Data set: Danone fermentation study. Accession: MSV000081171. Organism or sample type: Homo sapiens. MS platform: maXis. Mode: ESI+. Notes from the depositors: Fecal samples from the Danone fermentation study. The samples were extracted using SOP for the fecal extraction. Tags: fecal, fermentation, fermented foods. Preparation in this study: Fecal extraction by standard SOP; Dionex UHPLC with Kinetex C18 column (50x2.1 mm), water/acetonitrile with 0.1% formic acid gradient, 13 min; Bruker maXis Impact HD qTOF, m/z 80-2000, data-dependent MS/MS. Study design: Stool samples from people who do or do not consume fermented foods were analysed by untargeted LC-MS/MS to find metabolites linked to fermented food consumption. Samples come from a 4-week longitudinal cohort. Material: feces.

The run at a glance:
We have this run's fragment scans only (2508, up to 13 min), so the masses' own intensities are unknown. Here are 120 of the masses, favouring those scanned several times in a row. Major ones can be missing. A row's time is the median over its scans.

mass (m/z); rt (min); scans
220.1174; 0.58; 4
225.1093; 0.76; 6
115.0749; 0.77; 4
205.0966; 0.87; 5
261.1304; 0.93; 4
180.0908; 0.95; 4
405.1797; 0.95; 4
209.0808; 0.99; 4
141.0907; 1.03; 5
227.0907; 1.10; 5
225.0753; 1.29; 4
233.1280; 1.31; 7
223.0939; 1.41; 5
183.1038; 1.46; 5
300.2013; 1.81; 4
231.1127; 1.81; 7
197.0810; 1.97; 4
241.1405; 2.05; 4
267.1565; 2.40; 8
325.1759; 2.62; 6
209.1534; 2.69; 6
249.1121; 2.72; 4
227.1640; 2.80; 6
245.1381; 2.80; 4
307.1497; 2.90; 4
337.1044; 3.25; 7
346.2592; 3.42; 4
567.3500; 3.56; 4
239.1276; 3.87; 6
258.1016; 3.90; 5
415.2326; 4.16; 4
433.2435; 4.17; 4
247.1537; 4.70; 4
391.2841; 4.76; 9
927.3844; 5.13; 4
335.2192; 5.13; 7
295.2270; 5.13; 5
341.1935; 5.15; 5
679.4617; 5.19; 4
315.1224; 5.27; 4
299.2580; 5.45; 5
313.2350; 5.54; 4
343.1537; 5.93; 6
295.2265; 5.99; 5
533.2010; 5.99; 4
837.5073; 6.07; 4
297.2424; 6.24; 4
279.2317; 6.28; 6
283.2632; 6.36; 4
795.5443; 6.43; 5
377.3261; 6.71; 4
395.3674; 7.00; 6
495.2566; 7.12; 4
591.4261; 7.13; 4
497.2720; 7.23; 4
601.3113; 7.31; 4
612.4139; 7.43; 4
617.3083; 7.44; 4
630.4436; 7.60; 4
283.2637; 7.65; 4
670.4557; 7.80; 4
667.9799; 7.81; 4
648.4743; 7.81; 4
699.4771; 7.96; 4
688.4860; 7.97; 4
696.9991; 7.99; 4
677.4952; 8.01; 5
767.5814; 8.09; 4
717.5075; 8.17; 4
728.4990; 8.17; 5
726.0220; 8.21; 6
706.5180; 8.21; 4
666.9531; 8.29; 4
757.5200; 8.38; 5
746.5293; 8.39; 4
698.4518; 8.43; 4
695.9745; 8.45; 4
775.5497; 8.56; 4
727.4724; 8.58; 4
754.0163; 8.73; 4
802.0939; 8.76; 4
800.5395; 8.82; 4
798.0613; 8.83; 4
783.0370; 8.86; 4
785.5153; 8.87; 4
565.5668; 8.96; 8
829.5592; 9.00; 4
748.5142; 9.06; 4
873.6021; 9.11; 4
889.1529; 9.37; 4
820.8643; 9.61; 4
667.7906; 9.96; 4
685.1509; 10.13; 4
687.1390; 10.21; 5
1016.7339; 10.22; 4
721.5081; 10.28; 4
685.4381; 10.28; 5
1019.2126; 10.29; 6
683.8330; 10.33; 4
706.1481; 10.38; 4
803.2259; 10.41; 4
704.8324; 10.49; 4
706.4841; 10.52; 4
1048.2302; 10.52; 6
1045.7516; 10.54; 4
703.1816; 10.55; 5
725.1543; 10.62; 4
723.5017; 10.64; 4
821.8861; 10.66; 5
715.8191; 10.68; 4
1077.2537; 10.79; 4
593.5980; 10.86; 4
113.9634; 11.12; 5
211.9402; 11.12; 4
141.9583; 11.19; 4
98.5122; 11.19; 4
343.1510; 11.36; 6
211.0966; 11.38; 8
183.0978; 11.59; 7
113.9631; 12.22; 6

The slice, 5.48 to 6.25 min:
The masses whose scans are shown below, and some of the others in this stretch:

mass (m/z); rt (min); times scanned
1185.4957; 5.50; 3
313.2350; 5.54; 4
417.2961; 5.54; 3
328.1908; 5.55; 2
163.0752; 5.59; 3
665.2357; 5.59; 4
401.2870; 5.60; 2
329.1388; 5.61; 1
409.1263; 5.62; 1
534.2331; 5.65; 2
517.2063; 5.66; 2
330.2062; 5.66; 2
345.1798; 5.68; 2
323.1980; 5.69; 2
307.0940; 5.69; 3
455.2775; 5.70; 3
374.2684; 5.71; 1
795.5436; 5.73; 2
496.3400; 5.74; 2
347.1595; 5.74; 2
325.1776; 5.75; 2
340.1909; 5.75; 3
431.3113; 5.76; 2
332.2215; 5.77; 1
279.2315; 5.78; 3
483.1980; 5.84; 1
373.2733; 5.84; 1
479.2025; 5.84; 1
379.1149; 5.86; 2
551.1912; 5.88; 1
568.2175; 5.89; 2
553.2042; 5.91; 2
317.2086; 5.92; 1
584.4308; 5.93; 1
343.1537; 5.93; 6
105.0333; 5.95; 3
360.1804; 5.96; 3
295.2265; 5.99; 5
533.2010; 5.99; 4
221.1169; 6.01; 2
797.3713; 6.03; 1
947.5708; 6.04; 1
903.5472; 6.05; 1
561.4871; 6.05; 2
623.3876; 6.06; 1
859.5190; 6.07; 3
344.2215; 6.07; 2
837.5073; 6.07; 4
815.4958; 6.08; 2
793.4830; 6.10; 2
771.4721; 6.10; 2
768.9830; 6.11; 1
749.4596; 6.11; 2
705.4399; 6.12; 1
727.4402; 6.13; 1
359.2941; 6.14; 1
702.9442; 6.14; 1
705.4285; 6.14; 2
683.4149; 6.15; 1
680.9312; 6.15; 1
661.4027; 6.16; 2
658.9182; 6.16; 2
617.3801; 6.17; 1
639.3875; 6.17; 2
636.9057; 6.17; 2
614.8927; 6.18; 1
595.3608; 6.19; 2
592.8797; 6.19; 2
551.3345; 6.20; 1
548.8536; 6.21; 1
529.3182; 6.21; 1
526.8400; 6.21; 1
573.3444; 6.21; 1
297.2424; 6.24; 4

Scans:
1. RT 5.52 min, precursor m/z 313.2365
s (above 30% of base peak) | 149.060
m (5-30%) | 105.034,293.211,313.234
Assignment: Ion formula probably C18H33O4+. A better scan would help confirm this.
Peak assignments:
  313.234 precursor
  149.060 C9H9O2+
  105.034 C7H5O+

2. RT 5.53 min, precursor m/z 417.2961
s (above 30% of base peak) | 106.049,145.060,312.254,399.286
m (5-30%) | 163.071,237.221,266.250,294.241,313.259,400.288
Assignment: Ion C21H41N2O6+, likely [M+H]+ of C21H40N2O6; structure open. Class: Carboxylic acids and derivatives.
Possible structures for C21H40N2O6 [M+H]+ (probability):
  CCCCCCCCCCCCCC(O)CC(=O)NCC(=O)NC(CO)C(=O)O (in silico) (0.20)
  CC(C)CCCCCCCCCCC(O)CC(=O)NCC(=O)NC(CO)C(=O)O (in silico) (0.04)
  none of these (0.76)
Peak assignments:
  399.286 C21H39N2O5+ (loss of H2O)
  312.254 C18H34NO3+ (loss of C3H7NO3)
  237.221 C16H29O+ (loss of C5H12N2O5)
  163.071 C5H11N2O4+
  145.060 C5H9N2O3+
  106.049 C3H8NO3+

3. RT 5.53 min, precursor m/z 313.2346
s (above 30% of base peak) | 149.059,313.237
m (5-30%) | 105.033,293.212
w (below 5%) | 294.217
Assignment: Ion formula C16H34NaO4+; adduct and structure open. This ion alone may not settle the call.

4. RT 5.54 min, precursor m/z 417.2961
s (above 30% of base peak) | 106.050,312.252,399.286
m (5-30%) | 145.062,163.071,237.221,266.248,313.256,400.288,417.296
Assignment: Ion C21H41N2O6+, likely [M+H]+ of C21H40N2O6; structure open. Class: Carboxylic acids and derivatives.
Possible structures for C21H40N2O6 [M+H]+ (probability):
  CCCCCCCCCCCCCC(O)CC(=O)NCC(=O)NC(CO)C(=O)O (in silico) (0.20)
  CC(C)CCCCCCCCCCC(O)CC(=O)NCC(=O)NC(CO)C(=O)O (in silico) (0.04)
  none of these (0.76)
Peak assignments:
  417.296 precursor
  399.286 C21H39N2O5+ (loss of H2O)
  312.252 C18H34NO3+ (loss of C3H7NO3)
  266.248 C17H32NO+ (loss of C4H9NO5)
  237.221 C16H29O+ (loss of C5H12N2O5)
  163.071 C5H11N2O4+
  106.050 C3H8NO3+

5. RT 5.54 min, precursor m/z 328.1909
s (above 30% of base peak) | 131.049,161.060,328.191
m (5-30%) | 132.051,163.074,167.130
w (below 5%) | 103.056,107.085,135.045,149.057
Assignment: Ion formula C20H26NO3+; adduct and structure open. Class: Benzodioxoles.
Peak assignments:
  328.191 precursor
  161.060 C10H9O2+ (loss of C10H17NO)
  135.045 C8H7O2+ (loss of C12H19NO)
  131.049 C9H7O+ (loss of C11H19NO2)
  107.085 C8H11+

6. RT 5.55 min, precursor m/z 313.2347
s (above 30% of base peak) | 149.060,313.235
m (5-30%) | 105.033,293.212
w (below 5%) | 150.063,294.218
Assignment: Ion formula C16H34NaO4+; adduct and structure open. This ion alone may not settle the call.

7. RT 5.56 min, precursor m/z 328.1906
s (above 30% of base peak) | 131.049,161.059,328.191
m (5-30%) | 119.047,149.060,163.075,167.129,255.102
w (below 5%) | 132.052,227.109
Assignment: Ion formula C20H26NO3+; adduct and structure open.
Peak assignments:
  328.191 precursor
  163.075 C10H11O2+ (loss of C10H15NO)
  161.059 C10H9O2+ (loss of C10H17NO)
  149.060 C9H9O2+ (loss of C11H17NO)
  131.049 C9H7O+ (loss of C11H19NO2)

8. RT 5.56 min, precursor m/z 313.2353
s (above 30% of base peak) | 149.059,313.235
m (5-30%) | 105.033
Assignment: Ion formula probably C16H34NaO4+. This ion alone may not settle the call.

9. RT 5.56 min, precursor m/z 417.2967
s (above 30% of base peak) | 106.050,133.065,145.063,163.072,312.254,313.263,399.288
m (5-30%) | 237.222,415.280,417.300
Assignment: Ion formula probably C21H41N2O6+. A better scan would help confirm this.

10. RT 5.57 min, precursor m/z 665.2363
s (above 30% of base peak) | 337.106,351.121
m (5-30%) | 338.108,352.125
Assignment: Tentative formulas, best first: C39H37O10+ 0.30. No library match.

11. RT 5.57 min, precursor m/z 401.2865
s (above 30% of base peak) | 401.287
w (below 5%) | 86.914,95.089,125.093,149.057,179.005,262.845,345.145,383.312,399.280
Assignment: Ion formula probably C20H42NaO6+. This ion alone may not settle the call.

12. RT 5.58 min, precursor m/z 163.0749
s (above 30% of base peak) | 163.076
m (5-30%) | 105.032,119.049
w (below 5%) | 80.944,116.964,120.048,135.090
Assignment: Ion C10H11O2+, likely [M+H]+ of C10H10O2; structure open.
Possible structures for C10H10O2 [M+H]+ (probability):
  Allyl benzoate, C=CCOC(=O)c1ccccc1 (0.11)
  Spiro[bicyclo[4.2.0]octa-1,3,5-triene-7,2'-[1,3]dioxolane], c1ccc2c(c1)CC21OCCO1 (0.05)
  none of these (0.84)
Peak assignments:
  163.076 precursor
  119.049 C8H7O+ (loss of C2H4O)

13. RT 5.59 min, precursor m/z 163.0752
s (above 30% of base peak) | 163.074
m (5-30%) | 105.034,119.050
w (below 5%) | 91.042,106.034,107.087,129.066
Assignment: Ion C10H11O2+, likely [M+H]+ of C10H10O2; structure open. A better scan would help confirm this.
Possible structures for C10H10O2 [M+H]+ (probability):
  Benzoylacetone, CC(=O)CC(=O)c1ccccc1 (0.29)
  Allyl benzoate, C=CCOC(=O)c1ccccc1 (0.04)
  Spiro[bicyclo[4.2.0]octa-1,3,5-triene-7,2'-[1,3]dioxolane], c1ccc2c(c1)CC21OCCO1 (0.03)
  none of these (0.64)
Peak assignments:
  163.074 precursor
  119.050 C8H7O+ (loss of C2H4O)

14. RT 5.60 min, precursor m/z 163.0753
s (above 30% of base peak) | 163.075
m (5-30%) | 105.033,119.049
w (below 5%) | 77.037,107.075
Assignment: Ion formula C10H11O2+; adduct and structure open.
Possible structures for C10H10O2 [M+H]+ (probability):
  Benzoylacetone, CC(=O)CC(=O)c1ccccc1 (0.08)
  Spiro[bicyclo[4.2.0]octa-1,3,5-triene-7,2'-[1,3]dioxolane], c1ccc2c(c1)CC21OCCO1 (0.07)
  Allyl benzoate, C=CCOC(=O)c1ccccc1 (0.04)
  none of these (0.81)
Peak assignments:
  163.075 precursor
  119.049 C8H7O+ (loss of C2H4O)
  105.033 C7H5O+ (loss of C3H6O)

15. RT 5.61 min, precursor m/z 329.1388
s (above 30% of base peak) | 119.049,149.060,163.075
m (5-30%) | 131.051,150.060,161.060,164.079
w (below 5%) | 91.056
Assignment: [M+H]+ of C19H20O5; best candidate, uncertain: 2-(2-benzoyloxyethoxy)ethyl 4-methylbenzoate, Cc1ccc(C(=O)OCCOCCOC(=O)c2ccccc2)cc1. Class: Benzene and substituted derivatives.
Possible structures for C19H20O5 [M+H]+ (probability):
  2-(2-benzoyloxyethoxy)ethyl 4-methylbenzoate, Cc1ccc(C(=O)OCCOCCOC(=O)c2ccccc2)cc1 (0.60)
  none of these (0.40)
Peak assignments:
  163.075 C10H11O2+ (loss of C9H10O3)
  161.060 C10H9O2+ (loss of C9H12O3)
  149.060 C9H9O2+ (loss of C10H12O3)
  119.049 C8H7O+

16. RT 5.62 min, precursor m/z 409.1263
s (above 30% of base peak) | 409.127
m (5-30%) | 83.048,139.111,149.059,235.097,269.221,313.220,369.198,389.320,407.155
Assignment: Ion formula probably C21H22NaO7+. A better scan would help confirm this.

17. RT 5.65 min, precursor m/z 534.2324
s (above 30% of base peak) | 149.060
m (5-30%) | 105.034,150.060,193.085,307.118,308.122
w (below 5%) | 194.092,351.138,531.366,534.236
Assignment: Ion C27H36NO10+, likely [M+NH4]+ of C27H32O10; structure open. Class: Benzene and substituted derivatives.
Possible structures for C27H32O10 [M+NH4]+ (probability):
  O=C(CCCC(=O)OCCOCCOC(=O)c1ccccc1)OCCOCCOC(=O)c1ccccc1 (in silico) (0.20)
  none of these (0.80)
Peak assignments:
  534.236 precursor
  307.118 C16H19O6+
  193.085 C11H13O3+
  149.060 C9H9O2+
  105.034 C7H5O+

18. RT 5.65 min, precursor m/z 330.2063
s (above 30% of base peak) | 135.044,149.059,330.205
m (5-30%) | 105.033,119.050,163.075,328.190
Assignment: Ion formula C20H28NO3+; adduct and structure open.
Peak assignments:
  330.205 precursor
  163.075 C10H11O2+ (loss of C10H17NO)
  149.059 C9H9O2+ (loss of C11H19NO)
  135.044 C8H7O2+ (loss of C12H21NO)
  105.033 C7H5O+

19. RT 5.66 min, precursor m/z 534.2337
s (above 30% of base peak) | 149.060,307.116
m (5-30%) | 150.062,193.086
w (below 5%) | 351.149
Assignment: Ion C27H36NO10+, likely [M+NH4]+ of C27H32O10; structure open. Class: Benzene and substituted derivatives.
Possible structures for C27H32O10 [M+NH4]+ (probability):
  O=C(CCCC(=O)OCCOCCOC(=O)c1ccccc1)OCCOCCOC(=O)c1ccccc1 (in silico) (0.20)
  none of these (0.80)
Peak assignments:
  307.116 C16H19O6+
  193.086 C11H13O3+
  149.060 C9H9O2+

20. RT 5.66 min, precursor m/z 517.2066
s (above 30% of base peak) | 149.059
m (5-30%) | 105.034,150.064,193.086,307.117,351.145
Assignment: Appears at about the same time as scan 17, and together they fit one molecule, C27H32O10, as [M+NH4]+ there and [M+H]+ here. That would make the ion C27H33O10+.
Possible structures for C27H32O10 [M+H]+ (probability):
  O=C(CCCC(=O)OCCOCCOC(=O)c1ccccc1)OCCOCCOC(=O)c1ccccc1 (in silico) (0.15)
  CC(C)(C(=O)OCCOCCOC(=O)c1ccccc1)C(=O)OCCOCCOC(=O)c1ccccc1 (in silico) (0.03)
  none of these (0.82)
Peak assignments:
  307.117 C16H19O6+
  193.086 C11H13O3+
  149.059 C9H9O2+
  105.034 C7H5O+

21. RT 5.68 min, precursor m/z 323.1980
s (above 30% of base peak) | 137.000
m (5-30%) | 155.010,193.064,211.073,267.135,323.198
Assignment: [M+H]+ of C15H31O5P, probably butyl 3-dibutoxyphosphorylpropanoate, CCCCOC(=O)CCP(=O)(OCCCC)OCCCC. Class: Organic phosphonic acids and derivatives.
Possible structures for C15H31O5P [M+H]+ (probability):
  butyl 3-dibutoxyphosphorylpropanoate, CCCCOC(=O)CCP(=O)(OCCCC)OCCCC (0.73)
  none of these (0.27)
Peak assignments:
  323.198 precursor
  267.135 C11H24O5P+ (loss of C4H8)
  211.073 C7H16O5P+ (loss of C8H16)
  155.010 C3H8O5P+ (loss of C12H24)
  137.000 C3H6O4P+ (loss of C12H26O)

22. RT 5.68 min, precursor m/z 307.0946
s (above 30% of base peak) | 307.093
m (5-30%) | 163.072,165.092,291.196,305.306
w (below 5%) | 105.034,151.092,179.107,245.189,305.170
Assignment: Ion formula C17H16NaO4+; adduct and structure open. A better scan would help confirm this.

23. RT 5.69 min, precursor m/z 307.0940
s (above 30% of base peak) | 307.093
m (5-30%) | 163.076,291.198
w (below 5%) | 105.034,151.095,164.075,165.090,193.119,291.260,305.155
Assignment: Ion formula probably C17H16NaO4+.
Peak assignments:
  307.093 precursor
  165.090 C10H13O2+ (loss of C7H3NaO2)
  163.076 C10H11O2+ (loss of C7H5NaO2)
  105.034 C7H5O+

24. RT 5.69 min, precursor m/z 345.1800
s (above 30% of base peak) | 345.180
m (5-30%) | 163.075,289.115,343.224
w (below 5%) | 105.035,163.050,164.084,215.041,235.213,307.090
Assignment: Appears at about the same time as scan 21, and the two masses fit one molecule, C15H31O5P, as [M+H]+ there and [M+Na]+ here. So this ion is probably C15H31NaO5P+.

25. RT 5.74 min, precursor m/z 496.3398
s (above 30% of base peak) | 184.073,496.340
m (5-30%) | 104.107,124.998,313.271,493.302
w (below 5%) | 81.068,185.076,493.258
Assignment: lysophosphatidylcholine; LPC 16:0; C24H50NO7P; [M+H]+.
Peak assignments:
  496.340 precursor
  184.073 C5H15NO4P+
  104.107 C5H14NO+

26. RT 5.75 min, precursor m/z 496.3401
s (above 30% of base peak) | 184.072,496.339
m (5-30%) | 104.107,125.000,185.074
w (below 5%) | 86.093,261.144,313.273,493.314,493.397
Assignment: LPC 16:0, C24H50NO7P, [M+H]+; lysophosphatidylcholine by its class-specific fragments.
Peak assignments:
  313.273 C19H37O3+ (loss of C5H14NO4P)
  184.072 C5H15NO4P+
  125.000 C2H6O4P+
  104.107 C5H14NO+

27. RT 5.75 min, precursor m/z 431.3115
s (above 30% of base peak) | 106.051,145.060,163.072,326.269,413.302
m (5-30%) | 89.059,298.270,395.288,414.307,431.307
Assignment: Ion C22H43N2O6+, likely [M+H]+ of C22H42N2O6; structure open. Class: Carboxylic acids and derivatives.
Possible structures for C22H42N2O6 [M+H]+ (probability):
  N-3-hydroxy-13-methyl-hexadecanoyl glycyl-serine, CC(C)CCCCCCCCCCCC(O)CC(=O)NCC(=O)NC(CO)C(=O)O (0.46)
  CCCCCCCCCCCCCCC(O)CC(=O)NCC(=O)NC(CO)C(=O)O (in silico) (0.04)
  none of these (0.50)
Peak assignments:
  431.307 precursor
  413.302 C22H41N2O5+ (loss of H2O)
  395.288 C22H39N2O4+ (loss of 2 H2O)
  326.269 C19H36NO3+ (loss of C3H7NO3)
  163.072 C5H11N2O4+
  145.060 C5H9N2O3+

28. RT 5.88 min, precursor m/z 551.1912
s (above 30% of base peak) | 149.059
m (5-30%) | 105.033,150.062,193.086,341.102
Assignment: Ion C30H31O10+, likely [M+H]+ of C30H30O10; structure open. Class: Benzene and substituted derivatives.
Possible structures for C30H30O10 [M+H]+ (probability):
  O=C(OCCOCCOC(=O)c1ccccc1C(=O)OCCOCCOC(=O)c1ccccc1)c1ccccc1 (in silico) (0.22)
  none of these (0.78)
Peak assignments:
  341.102 C19H17O6+
  193.086 C11H13O3+
  149.059 C9H9O2+
  105.033 C7H5O+

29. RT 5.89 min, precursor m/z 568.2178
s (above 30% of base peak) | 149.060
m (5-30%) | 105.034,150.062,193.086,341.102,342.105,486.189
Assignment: Appears at about the same time as scan 28, and the two masses fit one molecule, C30H30O10, as [M+H]+ there and [M+NH4]+ here. That would make the ion C30H34NO10+.
Possible structures for C30H30O10 [M+NH4]+ (probability):
  O=C(OCCOCCOC(=O)c1ccccc1C(=O)OCCOCCOC(=O)c1ccccc1)c1ccccc1 (in silico) (0.15)
  O=C(OCCOCCOC(=O)c1ccc(C(=O)OCCOCCOC(=O)c2ccccc2)cc1)c1ccccc1 (in silico) (0.06)
  none of these (0.79)
Peak assignments:
  486.189 C29H28NO6+
  341.102 C19H17O6+
  193.086 C11H13O3+
  149.060 C9H9O2+
  105.034 C7H5O+

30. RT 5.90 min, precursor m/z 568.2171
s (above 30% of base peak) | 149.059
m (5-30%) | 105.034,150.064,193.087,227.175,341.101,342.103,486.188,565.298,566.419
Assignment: Appears at about the same time as scan 28, and together they fit one molecule, C30H30O10, as [M+H]+ there and [M+NH4]+ here. The ion is then C30H34NO10+.
Possible structures for C30H30O10 [M+NH4]+ (probability):
  O=C(OCCOCCOC(=O)c1ccccc1C(=O)OCCOCCOC(=O)c1ccccc1)c1ccccc1 (in silico) (0.15)
  O=C(OCCOCCOC(=O)c1ccc(C(=O)OCCOCCOC(=O)c2ccccc2)cc1)c1ccccc1 (in silico) (0.06)
  none of these (0.79)
Peak assignments:
  341.101 C19H17O6+
  149.059 C9H9O2+
  105.034 C7H5O+

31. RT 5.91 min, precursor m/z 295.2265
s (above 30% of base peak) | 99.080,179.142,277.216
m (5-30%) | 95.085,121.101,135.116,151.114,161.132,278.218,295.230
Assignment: [M+H]+ of C18H30O3. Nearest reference: FA 18:3;O; the fit is partial. Compound class: fatty acid.
Peak assignments:
  295.230 precursor
  277.216 C18H29O2+ (loss of H2O)
  179.142 C12H19O+ (loss of C6H12O2)
  161.132 C12H17+ (loss of C6H14O3)
  135.116 C10H15+ (loss of C8H16O3)
  121.101 C9H13+ (loss of C9H18O3)
  99.080 C6H11O+ (loss of C12H20O2)
  95.085 C7H11+

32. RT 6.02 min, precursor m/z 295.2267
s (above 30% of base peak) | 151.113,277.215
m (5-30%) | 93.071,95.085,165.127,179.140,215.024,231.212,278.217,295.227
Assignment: Ion formula C18H31O3+; adduct and structure open.
Peak assignments:
  295.227 precursor
  277.215 C18H29O2+ (loss of H2O)
  165.127 C11H17O+ (loss of C7H14O2)
  95.085 C7H11+

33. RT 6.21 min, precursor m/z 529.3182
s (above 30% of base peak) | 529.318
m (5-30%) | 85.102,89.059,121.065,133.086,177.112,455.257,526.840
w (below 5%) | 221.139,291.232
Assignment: Ion formula probably C31H45O7+. A better scan would help confirm this.

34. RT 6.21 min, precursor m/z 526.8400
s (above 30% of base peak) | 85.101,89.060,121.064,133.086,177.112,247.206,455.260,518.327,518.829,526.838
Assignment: Low-mass fragments fit 133.086 C6H13O3+, 121.064 C8H9O+, 89.060 C4H9O2+, 85.101 C6H13+. Commonly read as 133.086 (polyethylene glycol unit), 89.060 (polyethylene glycol unit), though other structures fit. Formula: undetermined. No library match.

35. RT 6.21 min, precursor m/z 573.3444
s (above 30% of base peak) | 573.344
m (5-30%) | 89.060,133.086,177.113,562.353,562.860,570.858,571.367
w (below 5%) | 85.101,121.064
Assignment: Low-mass fragments fit 133.086 C6H13O3+, 89.060 C4H9O2+, 85.101 C6H13+. Commonly read as 133.086 (polyethylene glycol unit), 89.060 (polyethylene glycol unit), though other structures fit. Formula: undetermined. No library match.

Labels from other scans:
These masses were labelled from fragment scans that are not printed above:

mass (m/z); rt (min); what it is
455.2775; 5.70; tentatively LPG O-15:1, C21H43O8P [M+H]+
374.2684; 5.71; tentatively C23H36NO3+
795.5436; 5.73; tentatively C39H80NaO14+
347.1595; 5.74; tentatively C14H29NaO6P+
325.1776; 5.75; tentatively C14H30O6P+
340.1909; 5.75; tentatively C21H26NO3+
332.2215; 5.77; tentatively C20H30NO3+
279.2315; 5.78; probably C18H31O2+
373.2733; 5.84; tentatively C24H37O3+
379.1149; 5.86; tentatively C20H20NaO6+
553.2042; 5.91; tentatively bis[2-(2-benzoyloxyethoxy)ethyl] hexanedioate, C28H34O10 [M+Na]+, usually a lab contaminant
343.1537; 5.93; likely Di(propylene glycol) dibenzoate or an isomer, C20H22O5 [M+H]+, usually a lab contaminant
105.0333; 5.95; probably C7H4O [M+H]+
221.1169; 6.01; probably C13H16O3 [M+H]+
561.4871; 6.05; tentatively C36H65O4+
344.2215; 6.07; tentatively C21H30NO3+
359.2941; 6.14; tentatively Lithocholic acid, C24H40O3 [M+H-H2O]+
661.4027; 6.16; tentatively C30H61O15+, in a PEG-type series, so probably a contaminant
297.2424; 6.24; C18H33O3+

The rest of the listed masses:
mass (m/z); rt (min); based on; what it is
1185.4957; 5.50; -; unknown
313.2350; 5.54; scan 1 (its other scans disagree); tentatively C18H33O4+
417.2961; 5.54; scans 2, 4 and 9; probably C21H40N2O6 [M+H]+
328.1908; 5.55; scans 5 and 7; C20H26NO3+
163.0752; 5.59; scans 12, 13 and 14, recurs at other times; probably C10H10O2 [M+H]+ (perhaps background, or a peak's tail)
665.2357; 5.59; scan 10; unknown
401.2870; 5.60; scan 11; tentatively C20H42NaO6+
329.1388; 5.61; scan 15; tentatively 2-(2-benzoyloxyethoxy)ethyl 4-methylbenzoate, C19H20O5 [M+H]+, usually a lab contaminant
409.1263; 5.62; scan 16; tentatively C21H22NaO7+
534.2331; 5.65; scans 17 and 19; probably C27H32O10 [M+NH4]+
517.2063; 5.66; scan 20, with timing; probably [M+H]+ of the molecule that gives 534.2331 (C27H32O10)
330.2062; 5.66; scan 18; C20H28NO3+
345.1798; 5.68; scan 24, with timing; probably [M+Na]+ of the molecule that gives 323.1980 (likely butyl 3-dibutoxyphosphorylpropanoate), usually a lab contaminant
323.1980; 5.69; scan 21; likely butyl 3-dibutoxyphosphorylpropanoate, C15H31O5P [M+H]+, usually a lab contaminant
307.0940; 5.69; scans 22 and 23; probably C17H16NaO4+
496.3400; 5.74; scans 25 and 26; LPC 16:0, C24H50NO7P [M+H]+
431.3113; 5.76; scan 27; probably C22H42N2O6 [M+H]+
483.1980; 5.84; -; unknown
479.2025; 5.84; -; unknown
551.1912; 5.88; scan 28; probably C30H30O10 [M+H]+
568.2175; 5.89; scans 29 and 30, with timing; probably [M+NH4]+ of the molecule that gives 551.1912 (C30H30O10)
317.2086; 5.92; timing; probably [M+Na]+ of the molecule that gives 295.2265 (tentatively FA 18:3;O or an isomer)
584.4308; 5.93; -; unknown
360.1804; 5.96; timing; probably [M+NH4]+ of the molecule that gives 343.1537 (likely Di(propylene glycol) dibenzoate or an isomer), usually a lab contaminant
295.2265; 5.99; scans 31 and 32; tentatively FA 18:3;O or an isomer, C18H30O3 [M+H]+
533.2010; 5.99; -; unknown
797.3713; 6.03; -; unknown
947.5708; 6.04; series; probably a PEG-type polymer or detergent, in a series with steps of C2H4O
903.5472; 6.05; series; probably a PEG-type polymer or detergent, in a series with steps of C2H4O
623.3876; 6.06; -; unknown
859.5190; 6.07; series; probably a PEG-type polymer or detergent, in a series with steps of C2H4O
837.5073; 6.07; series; probably a PEG-type polymer or detergent, in a series with steps of C2H4O
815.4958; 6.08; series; probably a PEG-type polymer or detergent, in a series with steps of C2H4O
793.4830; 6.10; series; probably a PEG-type polymer or detergent, in a series with steps of C2H4O
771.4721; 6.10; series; probably a PEG-type polymer or detergent, in a series with steps of C2H4O
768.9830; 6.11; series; probably a PEG-type polymer or detergent, in a series with steps of C2H4O
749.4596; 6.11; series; probably a PEG-type polymer or detergent, in a series with steps of C2H4O
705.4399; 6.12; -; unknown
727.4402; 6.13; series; probably a PEG-type polymer or detergent, in a series with steps of C2H4O
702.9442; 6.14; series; probably a PEG-type polymer or detergent, in a series with steps of C2H4O
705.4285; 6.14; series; probably a PEG-type polymer or detergent, in a series with steps of C2H4O
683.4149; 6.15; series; probably a PEG-type polymer or detergent, in a series with steps of C2H4O
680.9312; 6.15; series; probably a PEG-type polymer or detergent, in a series with steps of C2H4O
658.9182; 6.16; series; probably a PEG-type polymer or detergent, in a series with steps of C2H4O
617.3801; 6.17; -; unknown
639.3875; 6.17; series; probably a PEG-type polymer or detergent, in a series with steps of C2H4O
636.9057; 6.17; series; probably a PEG-type polymer or detergent, in a series with steps of C2H4O
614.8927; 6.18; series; probably a PEG-type polymer or detergent, in a series with steps of C2H4O
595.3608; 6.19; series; probably a PEG-type polymer or detergent, in a series with steps of C2H4O
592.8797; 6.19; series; probably a PEG-type polymer or detergent, in a series with steps of C2H4O
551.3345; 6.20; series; probably a PEG-type polymer or detergent, in a series with steps of C2H4O
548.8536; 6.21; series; probably a PEG-type polymer or detergent, in a series with steps of C2H4O
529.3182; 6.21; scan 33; tentatively C31H45O7+
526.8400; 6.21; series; probably a PEG-type polymer or detergent, in a series with steps of C2H4O
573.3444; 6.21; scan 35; unknown

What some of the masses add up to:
- At 5.65 min, 2 masses probably come from one molecule, C27H32O10: 534.2331 [M+NH4]+ and 517.2063 [M+H]+.
- At 5.69 min, 2 masses probably come from one molecule, likely butyl 3-dibutoxyphosphorylpropanoate (C15H31O5P), usually a lab contaminant: 323.1980 [M+H]+ and 345.1798 [M+Na]+.
- At 5.88 min, 2 masses probably come from one molecule, C30H30O10: 551.1912 [M+H]+ and 568.2175 [M+NH4]+.
- At 5.93 min, 2 masses probably come from one molecule, likely Di(propylene glycol) dibenzoate or an isomer (C20H22O5), usually a lab contaminant: 343.1537 [M+H]+ and 360.1804 [M+NH4]+.
- At 5.99 min, 2 masses probably come from one molecule, tentatively FA 18:3;O or an isomer (C18H30O3): 295.2265 [M+H]+ and 317.2086 [M+Na]+.